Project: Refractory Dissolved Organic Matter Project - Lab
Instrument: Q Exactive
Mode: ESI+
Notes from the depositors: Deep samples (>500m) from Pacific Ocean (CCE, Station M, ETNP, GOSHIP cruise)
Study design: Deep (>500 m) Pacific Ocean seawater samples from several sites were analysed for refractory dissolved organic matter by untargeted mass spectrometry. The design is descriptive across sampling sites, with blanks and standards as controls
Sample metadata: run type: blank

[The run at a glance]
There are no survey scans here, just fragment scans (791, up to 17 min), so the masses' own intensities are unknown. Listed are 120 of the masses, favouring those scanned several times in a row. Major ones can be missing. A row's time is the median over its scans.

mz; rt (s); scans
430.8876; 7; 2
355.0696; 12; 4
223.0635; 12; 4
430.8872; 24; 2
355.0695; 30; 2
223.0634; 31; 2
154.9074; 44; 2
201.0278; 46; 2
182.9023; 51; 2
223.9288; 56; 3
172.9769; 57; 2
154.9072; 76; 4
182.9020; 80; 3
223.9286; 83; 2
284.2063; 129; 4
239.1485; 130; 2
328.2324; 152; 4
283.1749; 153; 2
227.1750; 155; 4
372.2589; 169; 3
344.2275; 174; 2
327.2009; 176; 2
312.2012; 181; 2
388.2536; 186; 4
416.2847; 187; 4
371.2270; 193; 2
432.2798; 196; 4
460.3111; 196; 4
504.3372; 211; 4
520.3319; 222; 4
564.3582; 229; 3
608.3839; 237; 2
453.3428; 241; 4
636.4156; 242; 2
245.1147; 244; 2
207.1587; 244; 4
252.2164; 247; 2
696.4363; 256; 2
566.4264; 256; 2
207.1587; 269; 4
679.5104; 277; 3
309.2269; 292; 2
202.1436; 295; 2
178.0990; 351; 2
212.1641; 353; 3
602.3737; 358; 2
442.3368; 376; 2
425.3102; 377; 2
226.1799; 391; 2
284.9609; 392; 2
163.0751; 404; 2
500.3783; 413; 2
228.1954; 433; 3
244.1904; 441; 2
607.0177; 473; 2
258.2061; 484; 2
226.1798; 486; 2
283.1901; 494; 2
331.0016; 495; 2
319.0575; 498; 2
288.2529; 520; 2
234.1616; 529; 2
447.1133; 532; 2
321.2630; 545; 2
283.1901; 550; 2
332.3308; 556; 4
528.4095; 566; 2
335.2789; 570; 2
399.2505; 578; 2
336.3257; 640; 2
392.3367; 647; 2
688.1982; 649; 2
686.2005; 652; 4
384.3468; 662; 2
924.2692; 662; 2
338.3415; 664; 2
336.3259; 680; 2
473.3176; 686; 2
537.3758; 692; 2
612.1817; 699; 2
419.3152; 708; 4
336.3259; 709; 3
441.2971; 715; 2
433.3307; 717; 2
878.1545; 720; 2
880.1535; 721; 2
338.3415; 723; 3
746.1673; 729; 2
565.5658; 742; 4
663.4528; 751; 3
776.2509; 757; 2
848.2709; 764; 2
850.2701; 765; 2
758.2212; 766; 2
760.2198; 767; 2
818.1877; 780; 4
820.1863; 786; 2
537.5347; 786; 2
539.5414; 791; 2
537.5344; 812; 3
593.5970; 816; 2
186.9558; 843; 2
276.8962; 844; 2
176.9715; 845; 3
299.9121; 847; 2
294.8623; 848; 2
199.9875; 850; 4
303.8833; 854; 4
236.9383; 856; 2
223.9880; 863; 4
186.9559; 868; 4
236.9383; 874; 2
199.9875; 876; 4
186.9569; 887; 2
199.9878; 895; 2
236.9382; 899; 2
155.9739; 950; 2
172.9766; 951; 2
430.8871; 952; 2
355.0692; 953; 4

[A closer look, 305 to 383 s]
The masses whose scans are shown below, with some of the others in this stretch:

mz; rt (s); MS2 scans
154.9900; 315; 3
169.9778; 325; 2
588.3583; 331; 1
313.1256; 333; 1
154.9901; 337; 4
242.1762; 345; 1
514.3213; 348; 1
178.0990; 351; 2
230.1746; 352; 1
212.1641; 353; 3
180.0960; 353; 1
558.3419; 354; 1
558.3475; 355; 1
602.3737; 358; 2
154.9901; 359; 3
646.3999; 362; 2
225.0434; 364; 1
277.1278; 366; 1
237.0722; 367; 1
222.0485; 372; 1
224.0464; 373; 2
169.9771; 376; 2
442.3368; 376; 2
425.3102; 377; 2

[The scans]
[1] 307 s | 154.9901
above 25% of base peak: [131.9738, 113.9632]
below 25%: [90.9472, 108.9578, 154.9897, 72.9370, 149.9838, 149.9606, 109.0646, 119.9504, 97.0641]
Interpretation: Likely inorganic or metal-containing ion. Estimated probability 0.80.

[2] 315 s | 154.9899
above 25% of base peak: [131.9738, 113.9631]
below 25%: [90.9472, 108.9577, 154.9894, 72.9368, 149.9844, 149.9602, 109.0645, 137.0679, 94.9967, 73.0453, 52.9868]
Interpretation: Likely inorganic or metal-containing ion. Estimated probability 0.80.

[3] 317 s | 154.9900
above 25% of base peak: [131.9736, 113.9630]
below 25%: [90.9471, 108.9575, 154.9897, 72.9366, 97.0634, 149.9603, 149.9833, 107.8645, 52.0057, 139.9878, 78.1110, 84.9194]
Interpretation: Likely inorganic or metal-containing ion. Estimated probability 0.80.

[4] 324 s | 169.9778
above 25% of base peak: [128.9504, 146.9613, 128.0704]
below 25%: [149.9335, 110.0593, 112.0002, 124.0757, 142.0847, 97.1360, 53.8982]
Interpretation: Likely inorganic or metal-containing ion. A better scan would help confirm this. Estimated probability 0.78.

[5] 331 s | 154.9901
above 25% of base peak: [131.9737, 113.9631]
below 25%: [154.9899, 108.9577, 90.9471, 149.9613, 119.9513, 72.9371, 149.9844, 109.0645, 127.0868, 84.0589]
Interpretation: Likely inorganic or metal-containing ion. Estimated probability 0.80.

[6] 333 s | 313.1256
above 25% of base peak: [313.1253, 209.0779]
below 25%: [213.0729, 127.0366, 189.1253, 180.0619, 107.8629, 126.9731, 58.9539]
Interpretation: Tentatively COC(=O)CC(C)OC(=O)CC(C)OC(=O)CC(C)O (C13H22O7, [M+Na]+). Estimated probability 0.61.
Possible structures for C13H22O7 [M+Na]+ (probability):
- COC(=O)CC(C)OC(=O)CC(C)OC(=O)CC(C)O 61%
- other 39%
Fragment ions:
- 127.0366 C4H8NaO3+
- 209.0779 C9H14NaO4+
- 213.0729 C8H14NaO5+
- 313.1253 C13H22NaO7+ (precursor)

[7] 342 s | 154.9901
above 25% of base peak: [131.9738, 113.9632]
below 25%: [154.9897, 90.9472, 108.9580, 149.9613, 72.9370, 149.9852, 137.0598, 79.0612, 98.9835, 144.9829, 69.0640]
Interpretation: Likely inorganic or metal-containing ion. Estimated probability 0.80.

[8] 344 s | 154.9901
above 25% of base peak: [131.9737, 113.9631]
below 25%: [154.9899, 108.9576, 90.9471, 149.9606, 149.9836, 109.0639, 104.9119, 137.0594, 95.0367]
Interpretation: Likely inorganic or metal-containing ion. Estimated probability 0.80.

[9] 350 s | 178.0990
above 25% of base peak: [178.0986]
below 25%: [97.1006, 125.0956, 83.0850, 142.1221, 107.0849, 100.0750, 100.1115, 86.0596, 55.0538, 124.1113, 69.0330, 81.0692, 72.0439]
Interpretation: Tentatively 8-chlorooctanamide, NC(=O)CCCCCCCCl (C8H16ClNO, [M+H]+). Estimated probability 0.64. Class: Fatty Acyls.
Possible structures for C8H16ClNO [M+H]+ (probability):
- 8-chlorooctanamide, NC(=O)CCCCCCCCl 64%
- other 36%
Fragment ions:
- 55.0538 C4H7+
- 69.0330 C4H5O+
- 81.0692 C6H9+
- 83.0850 C6H11+
- 86.0596 C4H8NO+
- 97.1006 C7H13+
- 100.0750 C5H10NO+
- 100.1115 C6H14N+
- 124.1113 C8H14N+
- 142.1221 C8H16NO+
- 178.0986 C8H17ClNO+ (precursor)

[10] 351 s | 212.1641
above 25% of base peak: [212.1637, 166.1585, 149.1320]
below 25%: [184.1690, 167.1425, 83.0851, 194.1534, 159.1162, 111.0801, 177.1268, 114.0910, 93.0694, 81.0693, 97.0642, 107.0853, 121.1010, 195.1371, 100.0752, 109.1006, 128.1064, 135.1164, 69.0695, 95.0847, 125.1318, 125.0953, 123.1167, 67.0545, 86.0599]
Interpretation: Ion formula C12H22NO2+; adduct and structure open. Estimated probability 1.00.
Fragment ions:
- 69.0695 C5H9+
- 81.0693 C6H9+
- 83.0851 C6H11+
- 93.0694 C7H9+
- 95.0847 C7H11+
- 97.0642 C6H9O+
- 100.0752 C5H10NO+
- 107.0853 C8H11+
- 109.1006 C8H13+
- 111.0801 C7H11O+
- 114.0910 C6H12NO+
- 121.1010 C9H13+
- 125.1318 C9H17+
- 128.1064 C7H14NO+
- 135.1164 C10H15+
- 149.1320 C11H17+
- 159.1162 C12H15+
- 166.1585 C11H20N+
- 167.1425 C11H19O+
- 177.1268 C12H17O+
- 184.1690 C11H22NO+
- 194.1534 C12H20NO+
- 195.1371 C12H19O2+
- 212.1637 C12H22NO2+ (precursor)

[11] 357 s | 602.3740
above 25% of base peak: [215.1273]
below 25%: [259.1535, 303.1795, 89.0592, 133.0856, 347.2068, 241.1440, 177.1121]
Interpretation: Ion C27H56NO13+, likely [M+NH4]+ of C27H52O13; structure open. Estimated probability 0.97.
Possible structures for C27H52O13 [M+NH4]+ (probability):
- O=C(O)CCCCCCCC(=O)OCCOCCOCCOCCOCCOCCOCCOCCOCCO (in silico) 15%
- O=C(CCCCCCCC(=O)OCCOCCOCCOCCOCCO)OCCOCCOCCOCCO (in silico) 7%
- other 78%
Fragment ions:
- 89.0592 C4H9O2+
- 133.0856 C6H13O3+
- 215.1273 C11H19O4+
- 259.1535 C13H23O5+
- 303.1795 C15H27O6+

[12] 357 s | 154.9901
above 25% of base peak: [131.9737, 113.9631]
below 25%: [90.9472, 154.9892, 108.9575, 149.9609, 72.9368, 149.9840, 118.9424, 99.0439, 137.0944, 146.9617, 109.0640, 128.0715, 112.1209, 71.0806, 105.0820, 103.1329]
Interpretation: Likely inorganic or metal-containing ion. Estimated probability 0.80.

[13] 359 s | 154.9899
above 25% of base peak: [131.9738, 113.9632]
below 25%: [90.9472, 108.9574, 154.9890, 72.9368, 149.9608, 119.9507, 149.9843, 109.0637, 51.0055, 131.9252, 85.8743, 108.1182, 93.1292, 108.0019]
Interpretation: Likely inorganic or metal-containing ion. Estimated probability 0.80.

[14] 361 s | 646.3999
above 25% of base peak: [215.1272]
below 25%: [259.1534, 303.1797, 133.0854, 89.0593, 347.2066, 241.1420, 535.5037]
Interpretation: Ion C29H60NO14+, likely [M+NH4]+ of C29H56O14; structure open. Estimated probability 0.97.
Possible structures for C29H56O14 [M+NH4]+ (probability):
- O=C(O)CCCCCCCC(=O)OCCOCCOCCOCCOCCOCCOCCOCCOCCOCCO (in silico) 16%
- other 84%
Fragment ions:
- 89.0593 C4H9O2+
- 133.0854 C6H13O3+
- 215.1272 C11H19O4+
- 259.1534 C13H23O5+
- 303.1797 C15H27O6+

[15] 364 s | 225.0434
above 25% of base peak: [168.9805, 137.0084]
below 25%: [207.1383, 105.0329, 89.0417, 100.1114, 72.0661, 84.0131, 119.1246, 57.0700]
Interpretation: Tentative composition C8H17OS3+. Estimated probability 0.68.
Possible structures for C8H16OS3 [M+H]+ (probability):
- CC1(C)CS(=O)CC(C)(C)SS1 (in silico) 8%
- Foetisulfide A, CCC(C)SSCC=C[S+](C)[O-] 5%
- CC1(C)CS(=O)C(C)(C)CSS1 (in silico) 4%
- CC1(C)CSSCC(C)(C)S1=O (in silico) 3%
- other 80%
Fragment ions:
- 89.0417 C4H9S+
- 137.0084 C4H9OS2+
- 168.9805 C4H9OS3+

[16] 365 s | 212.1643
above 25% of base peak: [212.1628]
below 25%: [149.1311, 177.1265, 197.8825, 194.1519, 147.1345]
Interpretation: Ion formula C12H22NO2+; adduct and structure open.

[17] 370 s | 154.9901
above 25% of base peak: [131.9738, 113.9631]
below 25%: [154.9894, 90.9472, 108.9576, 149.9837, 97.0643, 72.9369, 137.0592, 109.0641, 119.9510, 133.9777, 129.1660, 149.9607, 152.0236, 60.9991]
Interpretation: Likely inorganic or metal-containing ion. Estimated probability 0.80.

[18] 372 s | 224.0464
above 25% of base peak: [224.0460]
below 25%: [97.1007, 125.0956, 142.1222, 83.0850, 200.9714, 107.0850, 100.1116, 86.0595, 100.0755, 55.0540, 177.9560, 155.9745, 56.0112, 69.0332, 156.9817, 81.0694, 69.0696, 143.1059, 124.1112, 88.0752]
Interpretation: Fragments with one fitting formula: 107.0850 C8H11+, 86.0595 C4H8NO+, 69.0332 C4H5O+, 55.0540 C4H7+.

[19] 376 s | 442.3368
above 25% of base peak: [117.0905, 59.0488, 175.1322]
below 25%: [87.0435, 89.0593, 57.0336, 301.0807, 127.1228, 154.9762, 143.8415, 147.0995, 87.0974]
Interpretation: [M+NH4]+ of C21H44O8, probably PPG (7), CC(O)COC(C)COC(C)COC(C)COC(C)COC(C)COC(C)CO. Estimated probability 0.83.
Possible structures for C21H44O8 [M+NH4]+ (probability):
- PPG (7), CC(O)COC(C)COC(C)COC(C)COC(C)COC(C)COC(C)CO 83%
- CC(O)COCC(C)OCC(C)OCC(C)OCC(C)OCC(C)OCC(C)O 3%
- other 14%
Fragment ions:
- 57.0336 C3H5O+
- 59.0488 C3H7O+
- 87.0435 C4H7O2+
- 89.0593 C4H9O2+ (piece *COC(C)CO)
- 117.0905 C6H13O2+
- 175.1322 C9H19O3+

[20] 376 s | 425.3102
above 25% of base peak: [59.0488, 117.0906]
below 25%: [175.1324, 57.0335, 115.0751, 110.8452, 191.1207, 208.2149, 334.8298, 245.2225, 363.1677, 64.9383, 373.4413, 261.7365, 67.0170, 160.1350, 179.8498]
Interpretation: Comes out with scan 19, and together they fit one molecule, C21H44O8, as [M+NH4]+ there and [M+H]+ here. Best structure, with high confidence: PPG (7), CC(O)COC(C)COC(C)COC(C)COC(C)COC(C)COC(C)CO (C21H44O8, [M+H]+). Estimated probability 0.94. Class: Organooxygen compounds.
Possible structures for C21H44O8 [M+H]+ (probability):
- PPG (7), CC(O)COC(C)COC(C)COC(C)COC(C)COC(C)COC(C)CO 94%
- other 6%
Fragment ions:
- 57.0335 C3H5O+
- 59.0488 C3H7O+
- 67.0170 C4H3O+
- 115.0751 C6H11O2+
- 117.0906 C6H13O2+
- 175.1324 C9H19O3+

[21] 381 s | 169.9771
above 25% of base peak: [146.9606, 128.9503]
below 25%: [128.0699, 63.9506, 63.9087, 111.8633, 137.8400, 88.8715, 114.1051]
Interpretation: Likely inorganic or metal-containing ion. A better scan would help confirm this. Estimated probability 0.78.

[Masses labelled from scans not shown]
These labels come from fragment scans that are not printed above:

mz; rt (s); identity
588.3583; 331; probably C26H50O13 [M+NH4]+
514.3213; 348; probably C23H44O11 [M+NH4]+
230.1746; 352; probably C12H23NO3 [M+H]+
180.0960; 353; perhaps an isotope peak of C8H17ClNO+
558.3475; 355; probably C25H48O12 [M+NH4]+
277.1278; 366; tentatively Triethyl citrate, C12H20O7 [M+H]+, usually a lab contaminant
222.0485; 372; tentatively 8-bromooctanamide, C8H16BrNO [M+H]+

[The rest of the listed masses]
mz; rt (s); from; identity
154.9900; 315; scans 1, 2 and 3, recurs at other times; probably an inorganic or metal-containing ion (perhaps background, or a peak's tail)
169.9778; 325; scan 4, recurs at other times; probably an inorganic or metal-containing ion (perhaps background, or a peak's tail)
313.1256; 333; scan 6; tentatively COC(=O)CC(C)OC(=O)CC(C)OC(=O)CC(C)O, C13H22O7 [M+Na]+
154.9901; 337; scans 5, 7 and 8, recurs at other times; probably an inorganic or metal-containing ion (perhaps background, or a peak's tail)
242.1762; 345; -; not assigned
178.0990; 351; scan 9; tentatively 8-chlorooctanamide, C8H16ClNO [M+H]+
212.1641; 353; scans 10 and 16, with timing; probably [M+H-H2O]+ of the molecule that gives 230.1746 (C12H23NO3)
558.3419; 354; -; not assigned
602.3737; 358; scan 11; probably C27H52O13 [M+NH4]+
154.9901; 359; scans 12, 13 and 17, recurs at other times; probably an inorganic or metal-containing ion (perhaps background, or a peak's tail)
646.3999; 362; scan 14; probably C29H56O14 [M+NH4]+
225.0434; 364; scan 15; tentatively C8H17OS3+
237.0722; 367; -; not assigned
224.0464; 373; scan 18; not assigned
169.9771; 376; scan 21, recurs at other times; probably an inorganic or metal-containing ion (perhaps background, or a peak's tail)
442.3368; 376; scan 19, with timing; probably [M+NH4]+ of the molecule that gives 425.3102 (PPG (7)), usually a lab contaminant
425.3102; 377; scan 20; PPG (7), C21H44O8 [M+H]+, usually a lab contaminant

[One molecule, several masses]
- At 352 s, 2 masses probably come from one molecule, C12H23NO3: 230.1746 [M+H]+ and 212.1641 [M+H-H2O]+.
- At 377 s, 2 masses probably come from one molecule, PPG (7) (C21H44O8), usually a lab contaminant: 425.3102 [M+H]+ and 442.3368 [M+NH4]+.